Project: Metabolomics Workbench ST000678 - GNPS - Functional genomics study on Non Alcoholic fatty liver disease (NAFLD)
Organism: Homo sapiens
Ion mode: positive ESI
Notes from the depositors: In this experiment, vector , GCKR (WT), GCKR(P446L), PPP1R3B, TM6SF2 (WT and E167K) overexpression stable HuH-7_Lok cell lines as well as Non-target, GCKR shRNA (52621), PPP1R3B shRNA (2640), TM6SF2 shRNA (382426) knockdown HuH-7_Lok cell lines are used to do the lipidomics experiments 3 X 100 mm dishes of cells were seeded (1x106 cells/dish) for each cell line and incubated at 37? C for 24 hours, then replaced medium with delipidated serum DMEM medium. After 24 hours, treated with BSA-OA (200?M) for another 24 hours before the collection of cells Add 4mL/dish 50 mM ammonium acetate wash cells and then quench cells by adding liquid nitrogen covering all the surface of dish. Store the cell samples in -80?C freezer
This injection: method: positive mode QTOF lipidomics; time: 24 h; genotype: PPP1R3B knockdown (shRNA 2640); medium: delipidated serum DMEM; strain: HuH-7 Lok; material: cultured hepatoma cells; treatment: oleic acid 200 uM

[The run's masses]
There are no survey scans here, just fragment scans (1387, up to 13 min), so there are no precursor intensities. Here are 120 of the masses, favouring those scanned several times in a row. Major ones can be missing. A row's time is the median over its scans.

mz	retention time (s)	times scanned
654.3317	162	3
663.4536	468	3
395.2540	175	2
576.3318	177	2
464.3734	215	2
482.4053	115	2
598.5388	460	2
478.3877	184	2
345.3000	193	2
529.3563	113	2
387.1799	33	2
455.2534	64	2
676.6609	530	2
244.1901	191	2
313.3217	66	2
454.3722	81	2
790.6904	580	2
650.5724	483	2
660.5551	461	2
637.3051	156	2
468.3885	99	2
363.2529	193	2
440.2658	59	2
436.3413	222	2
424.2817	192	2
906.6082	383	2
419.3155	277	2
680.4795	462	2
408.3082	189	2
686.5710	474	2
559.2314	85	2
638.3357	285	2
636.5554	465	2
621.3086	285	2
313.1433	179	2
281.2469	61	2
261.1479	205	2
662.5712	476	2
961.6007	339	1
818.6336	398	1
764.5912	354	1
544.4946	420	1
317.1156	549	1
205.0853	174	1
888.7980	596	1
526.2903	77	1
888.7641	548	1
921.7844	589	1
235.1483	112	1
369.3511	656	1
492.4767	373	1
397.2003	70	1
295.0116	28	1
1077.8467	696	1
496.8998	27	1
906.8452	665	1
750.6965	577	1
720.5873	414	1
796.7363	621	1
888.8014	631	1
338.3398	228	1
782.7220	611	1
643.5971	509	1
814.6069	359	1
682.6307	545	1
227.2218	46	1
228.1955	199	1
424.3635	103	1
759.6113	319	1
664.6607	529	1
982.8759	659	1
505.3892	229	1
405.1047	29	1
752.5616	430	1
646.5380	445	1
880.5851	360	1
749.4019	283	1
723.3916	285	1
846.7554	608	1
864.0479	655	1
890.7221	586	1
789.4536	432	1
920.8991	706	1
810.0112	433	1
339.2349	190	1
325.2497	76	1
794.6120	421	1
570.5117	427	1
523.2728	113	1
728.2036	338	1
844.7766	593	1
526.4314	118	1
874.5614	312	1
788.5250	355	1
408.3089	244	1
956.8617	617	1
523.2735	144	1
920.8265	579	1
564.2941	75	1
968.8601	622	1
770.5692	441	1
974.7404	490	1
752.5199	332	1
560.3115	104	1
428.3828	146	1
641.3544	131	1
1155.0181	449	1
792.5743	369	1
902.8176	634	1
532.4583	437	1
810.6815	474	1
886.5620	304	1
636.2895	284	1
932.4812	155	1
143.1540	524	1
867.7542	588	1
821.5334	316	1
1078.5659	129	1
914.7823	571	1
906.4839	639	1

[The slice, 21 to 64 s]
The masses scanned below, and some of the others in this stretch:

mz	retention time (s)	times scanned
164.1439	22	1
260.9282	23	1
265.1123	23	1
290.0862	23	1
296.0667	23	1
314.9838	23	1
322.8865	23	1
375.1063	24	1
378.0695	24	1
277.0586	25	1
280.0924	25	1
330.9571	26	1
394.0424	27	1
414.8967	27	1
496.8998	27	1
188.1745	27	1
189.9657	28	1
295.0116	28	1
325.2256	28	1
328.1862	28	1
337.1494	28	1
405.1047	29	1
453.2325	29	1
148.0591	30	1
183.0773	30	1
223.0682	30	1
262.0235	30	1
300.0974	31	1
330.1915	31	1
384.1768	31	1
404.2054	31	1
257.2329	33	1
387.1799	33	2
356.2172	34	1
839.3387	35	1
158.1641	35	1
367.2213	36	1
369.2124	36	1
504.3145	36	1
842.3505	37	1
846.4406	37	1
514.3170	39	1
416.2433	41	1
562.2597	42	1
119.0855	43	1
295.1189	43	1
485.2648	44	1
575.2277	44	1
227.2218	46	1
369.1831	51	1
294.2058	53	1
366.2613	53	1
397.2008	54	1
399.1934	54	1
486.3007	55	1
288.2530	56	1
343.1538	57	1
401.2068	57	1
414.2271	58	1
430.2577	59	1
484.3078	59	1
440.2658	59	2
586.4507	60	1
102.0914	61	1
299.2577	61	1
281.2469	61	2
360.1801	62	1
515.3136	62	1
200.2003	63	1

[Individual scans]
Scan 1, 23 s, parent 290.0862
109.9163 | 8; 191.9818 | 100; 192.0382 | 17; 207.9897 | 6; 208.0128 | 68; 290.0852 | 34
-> Ion formula C10H13N5NaO4+; adduct and structure open. This ion alone may not settle the call.

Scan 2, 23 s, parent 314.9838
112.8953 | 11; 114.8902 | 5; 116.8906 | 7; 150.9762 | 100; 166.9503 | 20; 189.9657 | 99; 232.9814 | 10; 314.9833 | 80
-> Likely inorganic or metal-containing ion. Confidence 0.65.

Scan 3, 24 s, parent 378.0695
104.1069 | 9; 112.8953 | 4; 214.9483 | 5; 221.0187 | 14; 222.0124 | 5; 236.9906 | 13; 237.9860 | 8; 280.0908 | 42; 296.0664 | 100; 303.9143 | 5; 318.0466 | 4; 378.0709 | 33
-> Small ions: 104.1069 C5H14NO+. Formula candidates: C12H17N3O9P+ 0.41.

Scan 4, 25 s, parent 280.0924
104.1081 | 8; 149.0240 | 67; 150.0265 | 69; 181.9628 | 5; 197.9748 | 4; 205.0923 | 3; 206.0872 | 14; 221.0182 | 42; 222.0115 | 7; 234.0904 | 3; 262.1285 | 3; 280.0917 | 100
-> Ion formula C8H20NNaO6P+; adduct and structure open. This ion alone may not settle the call.

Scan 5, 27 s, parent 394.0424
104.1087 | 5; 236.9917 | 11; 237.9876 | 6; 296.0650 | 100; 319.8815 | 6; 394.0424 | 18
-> Losses from the precursor: H3PO4 to 296.0650. Formula candidates: C11H19NNaO9P2+ 0.24.

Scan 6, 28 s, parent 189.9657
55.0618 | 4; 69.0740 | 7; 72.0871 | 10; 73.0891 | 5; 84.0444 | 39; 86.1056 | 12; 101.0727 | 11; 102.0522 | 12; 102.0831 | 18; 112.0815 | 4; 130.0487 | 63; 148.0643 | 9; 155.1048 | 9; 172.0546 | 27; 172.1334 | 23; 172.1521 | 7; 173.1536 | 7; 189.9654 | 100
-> Unassigned.

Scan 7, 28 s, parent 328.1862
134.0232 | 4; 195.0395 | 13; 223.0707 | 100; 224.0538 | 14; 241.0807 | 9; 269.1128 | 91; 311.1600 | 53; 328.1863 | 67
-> Losses from the precursor: NH3 to 311.1600, C3H9N to 269.1128.

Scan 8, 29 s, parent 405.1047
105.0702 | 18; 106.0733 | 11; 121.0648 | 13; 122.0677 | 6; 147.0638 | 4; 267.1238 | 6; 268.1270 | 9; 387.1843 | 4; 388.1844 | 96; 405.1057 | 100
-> Small ions: 121.0648 C8H9O+, 105.0702 C8H9+.

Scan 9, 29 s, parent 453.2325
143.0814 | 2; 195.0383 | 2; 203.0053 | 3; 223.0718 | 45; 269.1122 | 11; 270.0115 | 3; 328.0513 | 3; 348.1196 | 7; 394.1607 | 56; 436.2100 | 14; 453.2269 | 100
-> Losses from the precursor: C3H9N to 394.1607. Formula candidates: C21H33N4O7+ 0.29.

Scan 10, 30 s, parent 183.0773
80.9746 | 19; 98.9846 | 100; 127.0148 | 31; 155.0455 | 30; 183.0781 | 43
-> Losses from the precursor: C2H4 to 155.0455, C4H8 to 127.0148.

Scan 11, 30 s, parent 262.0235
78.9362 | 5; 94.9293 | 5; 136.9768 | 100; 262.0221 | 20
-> Likely inorganic or metal-containing ion. Confidence 0.80.

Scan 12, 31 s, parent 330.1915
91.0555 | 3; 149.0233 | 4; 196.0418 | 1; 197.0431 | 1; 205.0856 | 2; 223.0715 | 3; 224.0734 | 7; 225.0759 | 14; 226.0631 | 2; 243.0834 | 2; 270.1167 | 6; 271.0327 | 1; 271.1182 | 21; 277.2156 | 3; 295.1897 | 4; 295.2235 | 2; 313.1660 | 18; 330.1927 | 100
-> Losses from the precursor: NH3 to 313.1660, C3H9N to 271.1182.

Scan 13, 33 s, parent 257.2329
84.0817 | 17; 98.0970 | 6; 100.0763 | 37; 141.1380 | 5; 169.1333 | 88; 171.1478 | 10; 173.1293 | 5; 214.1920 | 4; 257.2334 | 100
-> C13H29N4O+; most likely C13H28N4O as [M+H]+. No structure assigned. Confidence 0.72.
Annotated peaks: 98.0970: C6H12N+; 100.0763: C5H10NO+; 141.1380: C8H17N2+; 169.1333: C9H17N2O+ (C4H12N2 lost); 214.1920: C11H24N3O+ (C2H5N lost); 257.2334: C13H29N4O+ precursor

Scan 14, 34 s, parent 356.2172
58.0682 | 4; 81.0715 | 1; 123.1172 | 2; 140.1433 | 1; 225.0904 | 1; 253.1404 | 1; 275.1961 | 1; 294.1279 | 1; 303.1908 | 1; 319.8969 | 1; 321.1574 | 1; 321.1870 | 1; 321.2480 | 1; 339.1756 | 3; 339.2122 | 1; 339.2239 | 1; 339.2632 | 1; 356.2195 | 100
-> Small ions: 140.1433 C9H18N+, 123.1172 C9H15+.

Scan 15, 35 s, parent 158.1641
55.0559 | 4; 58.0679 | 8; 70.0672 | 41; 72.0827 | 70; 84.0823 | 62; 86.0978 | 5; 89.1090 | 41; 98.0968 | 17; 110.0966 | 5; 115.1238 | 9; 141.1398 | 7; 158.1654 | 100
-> Small ions: 115.1238 C6H15N2+, 98.0968 C6H12N+.

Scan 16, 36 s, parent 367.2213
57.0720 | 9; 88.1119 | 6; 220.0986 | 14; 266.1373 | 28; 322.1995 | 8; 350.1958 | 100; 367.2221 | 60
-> Losses from the precursor: NH3 to 350.1958. Formula candidates: C19H31N2O5+ 0.80. Under C19H31N2O5+: peaks explained: 350.1958 C19H28NO5+, 322.1995 C18H28NO4+, 266.1373 C14H20NO4+, 88.1119 C5H14N+.

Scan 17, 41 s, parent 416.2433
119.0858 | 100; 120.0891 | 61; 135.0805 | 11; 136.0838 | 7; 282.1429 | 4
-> Small ions: 135.0805 C9H11O+, 119.0858 C9H11+.

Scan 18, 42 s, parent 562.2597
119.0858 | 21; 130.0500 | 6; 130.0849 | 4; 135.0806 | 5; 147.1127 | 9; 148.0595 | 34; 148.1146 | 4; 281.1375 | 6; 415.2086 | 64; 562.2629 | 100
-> Small ions: 147.1127 C6H15N2O2+, 135.0806 C9H11O+, 130.0500 C5H8NO3+, 119.0858 C9H11+. Formula candidates: C24H40N3O12+ 0.11.

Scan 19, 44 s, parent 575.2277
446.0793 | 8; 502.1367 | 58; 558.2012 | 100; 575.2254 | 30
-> Losses from the precursor: NH3 to 558.2012. Formula candidates: C34H31N4O5+ 0.24.

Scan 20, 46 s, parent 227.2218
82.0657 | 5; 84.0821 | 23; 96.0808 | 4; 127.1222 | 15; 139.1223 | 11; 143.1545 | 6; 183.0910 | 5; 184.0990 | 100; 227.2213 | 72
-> Ion formula probably C12H27N4+. The call may need more than this one scan.

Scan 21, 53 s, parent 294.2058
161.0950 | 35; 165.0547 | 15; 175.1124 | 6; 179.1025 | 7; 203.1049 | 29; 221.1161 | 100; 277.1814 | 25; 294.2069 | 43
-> Ion formula C17H28NO3+; adduct and structure open. A better scan would help confirm this. Confidence 0.98.
Annotated peaks: 161.0950: C11H13O+; 165.0547: C9H9O3+; 175.1124: C12H15O+; 221.1161: C13H17O3+ (C4H11N lost); 294.2069: C17H28NO3+ precursor

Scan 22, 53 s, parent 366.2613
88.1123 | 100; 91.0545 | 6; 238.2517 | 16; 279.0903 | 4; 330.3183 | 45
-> Ion formula probably C21H36NO4+. Confidence 0.63.
Annotated peaks: 88.1123: C5H14N+; 91.0545: C7H7+; 238.2517: C16H32N+

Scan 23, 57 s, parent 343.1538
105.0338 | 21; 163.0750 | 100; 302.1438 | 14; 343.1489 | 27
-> Tentatively Di(propylene glycol) dibenzoate, CC(COCC(C)OC(=O)c1ccccc1)OC(=O)c1ccccc1 (C20H22O5, [M+H]+). Confidence 0.69. Class: Benzene and substituted derivatives.
Ranked candidates for C20H22O5 [M+H]+: Di(propylene glycol) dibenzoate, CC(COCC(C)OC(=O)c1ccccc1)OC(=O)c1ccccc1: 69%; 2-(2-benzoyloxypropoxy)propyl benzoate, CC(COC(=O)c1ccccc1)OCC(C)OC(=O)c1ccccc1: 9%; 3-(3-benzoyloxypropoxy)propyl benzoate, O=C(OCCCOCCCOC(=O)c1ccccc1)c1ccccc1: 8%; 2-(1-benzoyloxypropan-2-yloxy)propyl benzoate, CC(COC(=O)c1ccccc1)OC(C)COC(=O)c1ccccc1: 8%; other: 6%
Annotated peaks: 105.0338: C7H5O+; 163.0750: C10H11O2+

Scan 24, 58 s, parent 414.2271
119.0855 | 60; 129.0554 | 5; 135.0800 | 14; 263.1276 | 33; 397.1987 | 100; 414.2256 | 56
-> C24H32NO5+; most likely C24H28O5 as [M+NH4]+. No structure assigned. Confidence 0.87.
Annotated peaks: 119.0855: C9H11+; 129.0554: C6H9O3+; 135.0800: C9H11O+; 263.1276: C15H19O4+; 397.1987: C24H29O5+ (NH3 lost); 414.2256: C24H32NO5+ precursor

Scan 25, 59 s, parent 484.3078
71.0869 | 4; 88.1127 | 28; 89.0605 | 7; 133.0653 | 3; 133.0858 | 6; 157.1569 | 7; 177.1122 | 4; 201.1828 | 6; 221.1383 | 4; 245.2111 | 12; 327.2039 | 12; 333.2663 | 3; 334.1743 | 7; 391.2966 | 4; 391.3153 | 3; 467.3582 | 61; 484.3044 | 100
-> Small ions: 89.0605 C4H9O2+, 88.1127 C5H14N+.

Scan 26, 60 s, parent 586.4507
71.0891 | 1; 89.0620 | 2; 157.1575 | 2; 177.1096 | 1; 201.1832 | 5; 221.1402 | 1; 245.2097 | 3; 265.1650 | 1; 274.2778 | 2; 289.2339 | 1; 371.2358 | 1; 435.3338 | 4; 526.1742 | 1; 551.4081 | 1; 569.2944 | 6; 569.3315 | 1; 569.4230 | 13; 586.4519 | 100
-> Ion formula probably C29H64NO10+. A better scan would help confirm this.

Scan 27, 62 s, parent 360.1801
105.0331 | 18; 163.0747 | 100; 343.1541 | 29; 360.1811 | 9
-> Comes out with scan 23, and the two masses fit one molecule, C20H22O5, as [M+H]+ there and [M+NH4]+ here. Tentatively Di(propylene glycol) dibenzoate, CC(COCC(C)OC(=O)c1ccccc1)OC(=O)c1ccccc1 or a related isomer (C20H22O5, [M+NH4]+). Confidence 0.58.
Ranked candidates for C20H22O5 [M+NH4]+: Di(propylene glycol) dibenzoate, CC(COCC(C)OC(=O)c1ccccc1)OC(=O)c1ccccc1: 40%; 3-(3-benzoyloxypropoxy)propyl benzoate, O=C(OCCCOCCCOC(=O)c1ccccc1)c1ccccc1: 8%; 2-(2-benzoyloxypropoxy)propyl benzoate, CC(COC(=O)c1ccccc1)OCC(C)OC(=O)c1ccccc1: 4%; 2-(1-benzoyloxypropan-2-yloxy)propyl benzoate, CC(COC(=O)c1ccccc1)OC(C)COC(=O)c1ccccc1: 3%; other: 45%
Annotated peaks: 105.0331: C7H5O+; 163.0747: C10H11O2+; 343.1541: C20H23O5+ (NH3 lost); 360.1811: C20H26NO5+ precursor

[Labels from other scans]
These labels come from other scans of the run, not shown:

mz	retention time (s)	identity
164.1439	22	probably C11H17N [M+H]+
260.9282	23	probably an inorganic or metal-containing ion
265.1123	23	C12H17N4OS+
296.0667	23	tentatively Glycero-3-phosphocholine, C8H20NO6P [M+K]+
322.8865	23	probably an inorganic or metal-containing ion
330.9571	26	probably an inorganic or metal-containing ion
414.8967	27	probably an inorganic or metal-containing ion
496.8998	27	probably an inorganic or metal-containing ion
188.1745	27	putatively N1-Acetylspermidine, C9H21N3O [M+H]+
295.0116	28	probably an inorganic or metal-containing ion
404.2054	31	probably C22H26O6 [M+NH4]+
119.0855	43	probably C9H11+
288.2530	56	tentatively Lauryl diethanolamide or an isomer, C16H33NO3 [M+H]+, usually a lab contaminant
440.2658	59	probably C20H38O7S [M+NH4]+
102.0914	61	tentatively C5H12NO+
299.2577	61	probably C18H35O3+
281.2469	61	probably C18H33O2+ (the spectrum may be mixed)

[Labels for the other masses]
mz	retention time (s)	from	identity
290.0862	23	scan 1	probably C10H13N5NaO4+
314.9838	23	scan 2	probably an inorganic or metal-containing ion
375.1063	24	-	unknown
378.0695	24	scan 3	unknown
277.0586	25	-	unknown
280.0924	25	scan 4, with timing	probably [M+Na]+ of the molecule that gives 296.0667 (tentatively Glycero-3-phosphocholine)
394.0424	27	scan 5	unknown
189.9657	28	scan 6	unknown
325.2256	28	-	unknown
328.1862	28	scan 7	unknown
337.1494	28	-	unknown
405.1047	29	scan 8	unknown
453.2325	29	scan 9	unknown
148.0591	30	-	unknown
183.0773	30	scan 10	unknown
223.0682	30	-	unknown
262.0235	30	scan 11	probably an inorganic or metal-containing ion
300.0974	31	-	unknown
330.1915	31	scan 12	unknown
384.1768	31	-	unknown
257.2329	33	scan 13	probably C13H28N4O [M+H]+
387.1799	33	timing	probably [M+H]+ of the molecule that gives 404.2054 (C22H26O6)
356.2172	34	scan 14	unknown
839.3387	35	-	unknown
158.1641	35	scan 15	unknown
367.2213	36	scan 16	unknown
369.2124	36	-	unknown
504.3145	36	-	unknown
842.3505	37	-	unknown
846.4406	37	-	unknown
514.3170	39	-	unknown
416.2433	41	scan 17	unknown
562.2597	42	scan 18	unknown
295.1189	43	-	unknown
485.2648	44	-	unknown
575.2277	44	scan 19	unknown
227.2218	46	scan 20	tentatively C12H27N4+
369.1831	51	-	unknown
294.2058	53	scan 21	probably C17H28NO3+
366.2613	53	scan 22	tentatively C21H36NO4+
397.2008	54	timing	probably [M+H]+ of the molecule that gives 414.2271 (C24H28O5)
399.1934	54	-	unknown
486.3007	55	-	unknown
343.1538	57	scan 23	tentatively Di(propylene glycol) dibenzoate, C20H22O5 [M+H]+, usually a lab contaminant
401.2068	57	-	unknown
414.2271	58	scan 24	probably C24H28O5 [M+NH4]+
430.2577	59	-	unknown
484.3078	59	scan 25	unknown
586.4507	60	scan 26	tentatively C29H64NO10+
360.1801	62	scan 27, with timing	probably [M+NH4]+ of the molecule that gives 343.1538 (tentatively Di(propylene glycol) dibenzoate), usually a lab contaminant
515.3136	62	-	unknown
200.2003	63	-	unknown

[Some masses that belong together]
- At 23 s, 2 masses probably come from one molecule, tentatively Glycero-3-phosphocholine (C8H20NO6P): 296.0667 [M+K]+ and 280.0924 [M+Na]+.
- At 31 s, 2 masses probably come from one molecule, C22H26O6: 404.2054 [M+NH4]+ and 387.1799 [M+H]+.
- At 57 s, 2 masses probably come from one molecule, tentatively Di(propylene glycol) dibenzoate (C20H22O5), usually a lab contaminant: 343.1538 [M+H]+ and 360.1801 [M+NH4]+.
- At 58 s, 2 masses probably come from one molecule, C24H28O5: 414.2271 [M+NH4]+ and 397.2008 [M+H]+.